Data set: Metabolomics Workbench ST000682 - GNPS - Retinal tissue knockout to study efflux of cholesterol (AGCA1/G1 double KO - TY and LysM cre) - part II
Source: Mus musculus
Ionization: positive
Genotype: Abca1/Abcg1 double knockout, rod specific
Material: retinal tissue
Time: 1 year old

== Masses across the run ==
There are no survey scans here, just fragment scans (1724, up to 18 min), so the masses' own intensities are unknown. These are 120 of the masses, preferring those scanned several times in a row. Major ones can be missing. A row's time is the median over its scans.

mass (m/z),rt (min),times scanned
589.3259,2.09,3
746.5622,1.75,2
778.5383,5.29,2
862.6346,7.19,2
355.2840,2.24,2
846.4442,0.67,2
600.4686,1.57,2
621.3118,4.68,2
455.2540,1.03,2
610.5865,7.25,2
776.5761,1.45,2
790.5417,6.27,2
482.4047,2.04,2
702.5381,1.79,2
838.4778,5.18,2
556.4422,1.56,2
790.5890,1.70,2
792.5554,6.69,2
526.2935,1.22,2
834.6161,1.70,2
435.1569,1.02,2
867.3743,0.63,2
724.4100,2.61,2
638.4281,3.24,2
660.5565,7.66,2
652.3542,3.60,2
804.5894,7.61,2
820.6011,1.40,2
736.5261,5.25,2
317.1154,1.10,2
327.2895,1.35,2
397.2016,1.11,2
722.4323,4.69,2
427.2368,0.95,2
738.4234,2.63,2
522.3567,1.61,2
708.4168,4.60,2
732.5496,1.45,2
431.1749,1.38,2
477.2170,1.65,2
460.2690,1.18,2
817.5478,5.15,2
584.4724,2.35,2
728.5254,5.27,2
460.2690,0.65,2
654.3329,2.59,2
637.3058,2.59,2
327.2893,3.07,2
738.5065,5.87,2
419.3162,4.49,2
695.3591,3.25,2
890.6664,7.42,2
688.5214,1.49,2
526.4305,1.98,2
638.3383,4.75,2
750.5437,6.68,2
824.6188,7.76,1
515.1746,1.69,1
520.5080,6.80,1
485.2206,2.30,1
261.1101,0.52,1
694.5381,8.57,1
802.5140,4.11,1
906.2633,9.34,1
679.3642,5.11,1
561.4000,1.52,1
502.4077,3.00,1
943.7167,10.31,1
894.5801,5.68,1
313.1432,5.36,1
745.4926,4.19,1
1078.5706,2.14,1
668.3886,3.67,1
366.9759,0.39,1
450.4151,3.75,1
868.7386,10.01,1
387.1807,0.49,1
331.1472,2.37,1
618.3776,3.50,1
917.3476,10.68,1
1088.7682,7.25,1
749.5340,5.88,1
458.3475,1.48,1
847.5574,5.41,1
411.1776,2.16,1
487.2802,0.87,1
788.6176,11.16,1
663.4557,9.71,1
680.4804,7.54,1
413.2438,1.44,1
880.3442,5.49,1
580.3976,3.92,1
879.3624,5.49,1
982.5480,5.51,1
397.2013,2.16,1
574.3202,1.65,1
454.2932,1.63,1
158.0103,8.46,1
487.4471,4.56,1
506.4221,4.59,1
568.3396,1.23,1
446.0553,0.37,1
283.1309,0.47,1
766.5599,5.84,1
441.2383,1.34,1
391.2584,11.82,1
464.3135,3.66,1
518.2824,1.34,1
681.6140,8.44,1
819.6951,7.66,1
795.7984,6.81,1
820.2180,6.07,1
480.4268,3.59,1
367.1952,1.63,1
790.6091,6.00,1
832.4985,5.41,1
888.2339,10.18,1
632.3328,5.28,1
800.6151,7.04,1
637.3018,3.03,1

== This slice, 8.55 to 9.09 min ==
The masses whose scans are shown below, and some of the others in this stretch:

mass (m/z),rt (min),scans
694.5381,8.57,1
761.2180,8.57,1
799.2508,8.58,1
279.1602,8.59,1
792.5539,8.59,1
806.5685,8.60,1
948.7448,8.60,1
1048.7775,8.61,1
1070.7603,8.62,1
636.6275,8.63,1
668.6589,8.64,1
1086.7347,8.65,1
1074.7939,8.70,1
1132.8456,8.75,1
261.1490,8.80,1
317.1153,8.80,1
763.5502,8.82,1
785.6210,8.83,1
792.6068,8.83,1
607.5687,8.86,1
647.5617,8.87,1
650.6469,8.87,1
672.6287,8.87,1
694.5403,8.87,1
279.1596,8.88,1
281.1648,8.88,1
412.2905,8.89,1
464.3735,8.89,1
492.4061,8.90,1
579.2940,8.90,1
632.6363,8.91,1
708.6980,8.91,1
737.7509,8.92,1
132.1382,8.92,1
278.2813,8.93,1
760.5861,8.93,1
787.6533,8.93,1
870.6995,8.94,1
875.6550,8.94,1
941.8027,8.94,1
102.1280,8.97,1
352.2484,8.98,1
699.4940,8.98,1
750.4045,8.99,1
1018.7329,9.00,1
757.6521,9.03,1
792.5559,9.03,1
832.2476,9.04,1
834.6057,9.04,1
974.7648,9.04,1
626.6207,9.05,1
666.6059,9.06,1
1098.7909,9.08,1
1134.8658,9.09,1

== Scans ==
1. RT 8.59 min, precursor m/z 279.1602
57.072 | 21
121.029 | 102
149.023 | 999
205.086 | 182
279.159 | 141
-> C16H23O4+; most likely C16H22O4 as [M+H]+. No structure assigned. (p = 0.97).
Annotated peaks: 121.029 = C7H5O2+ loss of C9H18O2 | 149.023 = C8H5O3+ loss of C8H18O | 205.086 = C12H13O3+ loss of C4H10O | 279.159 = precursor
Candidates for C16H22O4 [M+H]+, with the chance of each: Octyl hydrogen phthalate, CCCCCCCCOC(=O)c1ccccc1C(=O)O 47% | Dibutyl phthalate, CCCCOC(=O)c1ccccc1C(=O)OCCCC 9% | Butyl isobutyl phthalate, CCCCOC(=O)c1ccccc1C(=O)OCC(C)C 3% | other 41%

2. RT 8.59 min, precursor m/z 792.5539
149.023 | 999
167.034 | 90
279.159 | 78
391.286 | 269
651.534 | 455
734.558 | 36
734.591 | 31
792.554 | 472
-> phosphatidylethanolamine; PE 40:6; C45H78NO8P; [M+H]+. Sum composition; the individual chains are not resolved.
Annotated peaks: 149.023 = C8H5O3+ | 167.034 = C8H7O4+ | 279.159 = C16H23O4+ | 391.286 = C24H39O4+ | 792.554 = precursor

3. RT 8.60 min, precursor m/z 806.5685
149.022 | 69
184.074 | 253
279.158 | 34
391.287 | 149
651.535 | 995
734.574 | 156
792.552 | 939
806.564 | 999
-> Best ion formula, uncertain: C46H81NO8P+. (p = 0.60). Class: Glycerophospholipids.
Annotated peaks: 149.022 = C8H5O3+ | 184.074 = C5H15NO4P+ | 792.552 = C45H79NO8P+ loss of CH2 | 806.564 = precursor

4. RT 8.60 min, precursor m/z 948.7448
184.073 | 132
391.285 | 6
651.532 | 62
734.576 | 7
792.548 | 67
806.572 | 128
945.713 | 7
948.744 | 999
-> Best ion formula, uncertain: C56H103NO8P+. (p = 0.63).
Annotated peaks: 184.073 = C5H15NO4P+ | 391.285 = C24H39O4+ | 806.572 = C46H81NO8P+ loss of C10H22 | 948.744 = precursor

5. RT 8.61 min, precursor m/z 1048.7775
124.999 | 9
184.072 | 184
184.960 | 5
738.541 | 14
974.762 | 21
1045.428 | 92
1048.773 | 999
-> Best ion formula, uncertain: C64H107NO8P+. (p = 0.52).
Annotated peaks: 124.999 = C2H6O4P+ | 184.072 = C5H15NO4P+ | 738.541 = C42H77NO7P+ | 1048.773 = precursor

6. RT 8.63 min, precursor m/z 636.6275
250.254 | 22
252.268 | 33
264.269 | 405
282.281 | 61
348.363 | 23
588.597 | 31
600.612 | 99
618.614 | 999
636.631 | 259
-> Cer 18:1;O2/23:0, C41H81NO3, [M+H]+; ceramide by its class-specific fragments. Double-bond positions are not determined.
Annotated peaks: 264.269 = C18H34N+ | 282.281 = C18H36NO+ | 600.612 = C41H78NO+ loss of 2 H2O | 636.631 = precursor

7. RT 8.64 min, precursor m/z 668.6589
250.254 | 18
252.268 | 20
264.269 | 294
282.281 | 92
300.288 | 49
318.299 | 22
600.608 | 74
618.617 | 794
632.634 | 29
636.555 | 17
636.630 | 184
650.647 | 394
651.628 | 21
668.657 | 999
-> Likely the lipid Cer 42:0;O3 (C42H85NO4, [M+H]+). (p = 0.75).
Annotated peaks: 264.269 = C18H34N+ | 282.281 = C18H36NO+ | 300.288 = C18H38NO2+ | 600.608 = C41H78NO+ | 618.617 = C41H80NO2+ | 636.630 = C41H82NO3+ loss of CH4O | 650.647 = C42H84NO3+ loss of H2O | 668.657 = precursor

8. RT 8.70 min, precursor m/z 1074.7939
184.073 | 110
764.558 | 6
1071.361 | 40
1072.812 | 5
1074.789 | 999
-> Tentatively the lipid PC 58:12 (C66H108NO8P, [M+H]+). Another ion of the same compound would help confirm this. (p = 0.66).
Annotated peaks: 184.073 = C5H15NO4P+ | 1074.789 = precursor

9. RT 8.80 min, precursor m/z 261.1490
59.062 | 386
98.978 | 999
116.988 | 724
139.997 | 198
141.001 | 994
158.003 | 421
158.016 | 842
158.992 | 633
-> Best ion formula, uncertain: C16H21O3+. Another ion of the same compound would help confirm this.

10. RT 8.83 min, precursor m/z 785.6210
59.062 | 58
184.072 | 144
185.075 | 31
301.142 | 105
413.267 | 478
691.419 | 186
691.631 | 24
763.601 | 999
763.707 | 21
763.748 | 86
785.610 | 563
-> Best ion formula, uncertain: C44H86N2O7P+. A better scan would help confirm this.

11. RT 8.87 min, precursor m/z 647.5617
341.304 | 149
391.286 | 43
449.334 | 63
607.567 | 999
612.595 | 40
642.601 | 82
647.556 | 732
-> Best ion formula, uncertain: C39H76NaO5+.
Annotated peaks: 341.304 = C21H41O3+ | 647.556 = precursor

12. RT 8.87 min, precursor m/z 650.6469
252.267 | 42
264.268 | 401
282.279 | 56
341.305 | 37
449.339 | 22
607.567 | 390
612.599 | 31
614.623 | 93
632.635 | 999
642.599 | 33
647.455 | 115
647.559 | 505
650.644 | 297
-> Lipid: Cer 18:1;O2/24:0 (C42H83NO3, [M+H]+). Double-bond positions are not determined.
Annotated peaks: 264.268 = C18H34N+ | 282.279 = C18H36NO+ | 614.623 = C42H80NO+ loss of 2 H2O | 632.635 = C42H82NO2+ loss of H2O | 650.644 = precursor

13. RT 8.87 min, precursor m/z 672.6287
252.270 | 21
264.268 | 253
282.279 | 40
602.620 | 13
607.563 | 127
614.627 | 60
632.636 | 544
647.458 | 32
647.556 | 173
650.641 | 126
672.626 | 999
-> Elutes with scan 12, and together they fit one molecule, C42H83NO3, as [M+H]+ there and [M+Na]+ here. So this ion is probably C42H83NNaO3+.
Annotated peaks: 282.279 = C18H36NO+ | 614.627 = C42H80NO+ | 672.626 = precursor

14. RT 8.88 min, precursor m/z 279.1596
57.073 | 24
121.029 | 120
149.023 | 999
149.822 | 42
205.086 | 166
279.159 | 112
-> C16H23O4+; most likely C16H22O4 as [M+H]+. No structure assigned. (p = 0.97). Class: Benzene and substituted derivatives.
Annotated peaks: 121.029 = C7H5O2+ loss of C9H18O2 | 149.023 = C8H5O3+ loss of C8H18O | 205.086 = C12H13O3+ loss of C4H10O | 279.159 = precursor
Candidates for C16H22O4 [M+H]+, with the chance of each: Octyl hydrogen phthalate, CCCCCCCCOC(=O)c1ccccc1C(=O)O 49% | Dibutyl phthalate, CCCCOC(=O)c1ccccc1C(=O)OCCCC 10% | Diisobutyl phthalate, CC(C)COC(=O)c1ccccc1C(=O)OCC(C)C 3% | other 38%

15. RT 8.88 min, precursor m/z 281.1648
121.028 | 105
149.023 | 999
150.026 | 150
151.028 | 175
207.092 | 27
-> C16H23O4+; most likely C16H22O4 as [M+H]+. No structure assigned. What was isolated is the M+2 isotope of that ion. (p = 0.73)

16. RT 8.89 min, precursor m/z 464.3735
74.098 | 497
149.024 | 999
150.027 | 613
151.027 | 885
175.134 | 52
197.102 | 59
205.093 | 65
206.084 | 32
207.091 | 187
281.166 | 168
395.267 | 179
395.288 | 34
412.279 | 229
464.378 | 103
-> Best ion formula, uncertain: C28H50NO4+. (p = 0.59). Class: Benzene and substituted derivatives.
Annotated peaks: 149.024 = C8H5O3+ | 151.027 = C7H5NO3+• | 175.134 = C9H19O3+ | 464.378 = precursor

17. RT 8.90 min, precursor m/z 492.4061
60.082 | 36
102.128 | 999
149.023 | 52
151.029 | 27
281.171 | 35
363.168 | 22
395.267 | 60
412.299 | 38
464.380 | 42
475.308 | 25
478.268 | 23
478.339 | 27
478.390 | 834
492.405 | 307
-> Best ion formula, uncertain: C30H54NO4+. (p = 0.50).
Annotated peaks: 102.128 = C6H16N+ | 149.023 = C8H5O3+ | 478.390 = C29H52NO4+ loss of CH2 | 492.405 = precursor

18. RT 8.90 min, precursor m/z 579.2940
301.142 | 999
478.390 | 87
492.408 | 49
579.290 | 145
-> Best ion formula, uncertain: C32H44NaO8+. (p = 0.72)

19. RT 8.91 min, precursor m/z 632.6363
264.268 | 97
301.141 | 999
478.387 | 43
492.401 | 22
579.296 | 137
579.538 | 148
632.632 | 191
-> Best ion formula, uncertain: C42H82NO2+. A better scan would help confirm this. Some main peaks are unassigned, so the spectrum may be mixed.

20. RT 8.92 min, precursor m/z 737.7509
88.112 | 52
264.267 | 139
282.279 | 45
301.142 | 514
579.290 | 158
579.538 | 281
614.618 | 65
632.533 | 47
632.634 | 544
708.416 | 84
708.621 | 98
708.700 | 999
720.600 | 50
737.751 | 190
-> Best ion formula, uncertain: C47H97N2O3+. Some main peaks are unassigned, so the spectrum may be mixed.

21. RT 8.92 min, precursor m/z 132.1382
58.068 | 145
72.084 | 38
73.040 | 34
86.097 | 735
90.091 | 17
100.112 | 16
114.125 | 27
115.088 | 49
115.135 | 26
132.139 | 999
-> C7H18NO+; most likely C7H17NO as [M+H]+. No structure assigned. (p = 0.92). Class: Organonitrogen compounds.
Annotated peaks: 86.097 = C5H12N+ loss of C2H6O | 132.139 = precursor

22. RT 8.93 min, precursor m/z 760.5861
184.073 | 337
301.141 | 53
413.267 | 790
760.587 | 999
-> C42H83NO8P+; most likely C42H82NO8P as [M+H]+. No structure assigned. (p = 0.87). Class: Glycerophospholipids.
Annotated peaks: 184.073 = C5H15NO4P+ | 301.141 = C11H26O7P+ | 760.587 = precursor

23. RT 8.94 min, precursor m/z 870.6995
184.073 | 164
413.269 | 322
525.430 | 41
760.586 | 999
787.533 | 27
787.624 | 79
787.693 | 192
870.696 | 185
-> Likely the lipid PC 42:2 (C50H96NO8P, [M+H]+). A better scan would help confirm this. (p = 0.71).
Annotated peaks: 184.073 = C5H15NO4P+ | 525.430 = C28H62O6P+ | 760.586 = C42H83NO8P+ loss of C8H14 | 787.624 = C45H88O8P+ loss of C5H9N | 787.693 = C47H96O6P+ loss of C3HNO2 | 870.696 = precursor

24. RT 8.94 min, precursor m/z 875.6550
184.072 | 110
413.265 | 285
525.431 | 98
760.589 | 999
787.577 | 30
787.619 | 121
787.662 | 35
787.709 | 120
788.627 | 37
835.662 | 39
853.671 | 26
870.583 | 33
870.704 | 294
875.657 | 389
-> Best ion formula, uncertain: C50H93NaO8P+. Another ion of the same compound would help confirm this. (p = 0.65)

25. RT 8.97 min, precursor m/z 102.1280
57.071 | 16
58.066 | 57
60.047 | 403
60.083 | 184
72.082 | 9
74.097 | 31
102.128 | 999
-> Best ion formula, uncertain: C6H16N+.

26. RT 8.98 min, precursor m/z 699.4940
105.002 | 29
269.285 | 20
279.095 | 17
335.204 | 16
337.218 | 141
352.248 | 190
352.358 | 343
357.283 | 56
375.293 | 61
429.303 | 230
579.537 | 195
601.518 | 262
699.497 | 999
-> Best ion formula, uncertain: C37H73NaO8P+. A better scan would help confirm this.

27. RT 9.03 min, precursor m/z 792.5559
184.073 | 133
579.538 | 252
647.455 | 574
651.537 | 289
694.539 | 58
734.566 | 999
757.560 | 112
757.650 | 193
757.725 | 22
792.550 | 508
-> Best ion formula, uncertain: C45H79NO8P+.

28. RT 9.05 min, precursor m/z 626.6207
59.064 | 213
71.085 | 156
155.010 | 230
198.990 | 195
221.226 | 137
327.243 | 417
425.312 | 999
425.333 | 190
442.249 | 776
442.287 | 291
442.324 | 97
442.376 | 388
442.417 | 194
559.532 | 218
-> By mass alone: 71.085 C5H11+.

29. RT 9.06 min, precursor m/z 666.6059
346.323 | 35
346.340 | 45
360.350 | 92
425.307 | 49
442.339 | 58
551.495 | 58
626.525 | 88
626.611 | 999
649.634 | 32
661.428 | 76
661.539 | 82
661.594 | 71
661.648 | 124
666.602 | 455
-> Likely inorganic or metal-containing ion. (p = 0.80)

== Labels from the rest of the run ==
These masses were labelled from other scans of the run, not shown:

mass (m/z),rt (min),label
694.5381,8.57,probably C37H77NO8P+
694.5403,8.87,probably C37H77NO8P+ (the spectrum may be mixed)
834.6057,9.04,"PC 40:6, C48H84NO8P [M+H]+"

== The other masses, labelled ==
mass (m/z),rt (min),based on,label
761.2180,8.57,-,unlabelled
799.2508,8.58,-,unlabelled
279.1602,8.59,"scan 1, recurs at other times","probably C16H22O4 [M+H]+ (perhaps background, or a peak's tail)"
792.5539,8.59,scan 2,"PE 40:6, C45H78NO8P [M+H]+"
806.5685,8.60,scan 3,tentatively C46H81NO8P+
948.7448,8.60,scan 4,tentatively C56H103NO8P+
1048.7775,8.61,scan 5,tentatively C64H107NO8P+
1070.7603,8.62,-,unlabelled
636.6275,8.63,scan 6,"Cer 18:1;O2/23:0, C41H81NO3 [M+H]+"
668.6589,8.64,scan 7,"likely Cer 42:0;O3, C42H85NO4 [M+H]+"
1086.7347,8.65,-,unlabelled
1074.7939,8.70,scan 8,"tentatively PC 58:12, C66H108NO8P [M+H]+"
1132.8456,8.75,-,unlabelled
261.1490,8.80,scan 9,tentatively C16H21O3+
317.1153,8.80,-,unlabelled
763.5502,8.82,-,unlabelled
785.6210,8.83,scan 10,tentatively C44H86N2O7P+
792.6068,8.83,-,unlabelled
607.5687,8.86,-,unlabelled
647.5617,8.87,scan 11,tentatively C39H76NaO5+
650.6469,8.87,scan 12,"Cer 18:1;O2/24:0, C42H83NO3 [M+H]+"
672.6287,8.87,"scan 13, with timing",probably [M+Na]+ of the molecule that gives 650.6469 (Cer 18:1;O2/24:0)
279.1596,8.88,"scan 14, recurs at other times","probably C16H22O4 [M+H]+ (perhaps background, or a peak's tail)"
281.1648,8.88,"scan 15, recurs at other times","perhaps an isotope peak of C16H23O4+ (perhaps background, or a peak's tail)"
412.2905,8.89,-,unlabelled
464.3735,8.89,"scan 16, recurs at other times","tentatively C28H50NO4+ (perhaps background, or a peak's tail)"
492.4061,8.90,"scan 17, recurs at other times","tentatively C30H54NO4+ (perhaps background, or a peak's tail)"
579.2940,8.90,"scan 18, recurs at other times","tentatively C32H44NaO8+ (perhaps background, or a peak's tail)"
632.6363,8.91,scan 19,tentatively C42H82NO2+ (the spectrum may be mixed)
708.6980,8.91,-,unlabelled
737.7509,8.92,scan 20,tentatively C47H97N2O3+ (the spectrum may be mixed)
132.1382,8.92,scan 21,probably C7H17NO [M+H]+
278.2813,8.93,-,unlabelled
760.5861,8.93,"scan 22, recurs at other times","probably C42H82NO8P [M+H]+ (perhaps background, or a peak's tail)"
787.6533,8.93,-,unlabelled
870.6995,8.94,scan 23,"likely PC 42:2, C50H96NO8P [M+H]+"
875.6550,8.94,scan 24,tentatively C50H93NaO8P+
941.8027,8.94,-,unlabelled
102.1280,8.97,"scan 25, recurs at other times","tentatively C6H16N+ (perhaps background, or a peak's tail)"
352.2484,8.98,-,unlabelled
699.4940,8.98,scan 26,tentatively C37H73NaO8P+
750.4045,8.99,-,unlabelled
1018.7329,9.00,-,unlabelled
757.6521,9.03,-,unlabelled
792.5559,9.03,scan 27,tentatively C45H79NO8P+
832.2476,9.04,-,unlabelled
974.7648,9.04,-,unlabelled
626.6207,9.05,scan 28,unlabelled
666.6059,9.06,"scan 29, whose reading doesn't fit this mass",unlabelled
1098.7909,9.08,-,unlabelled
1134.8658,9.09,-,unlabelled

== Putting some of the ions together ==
- At 8.87 min, 2 masses probably come from one molecule, Cer 18:1;O2/24:0 (C42H83NO3): 650.6469 [M+H]+ and 672.6287 [M+Na]+.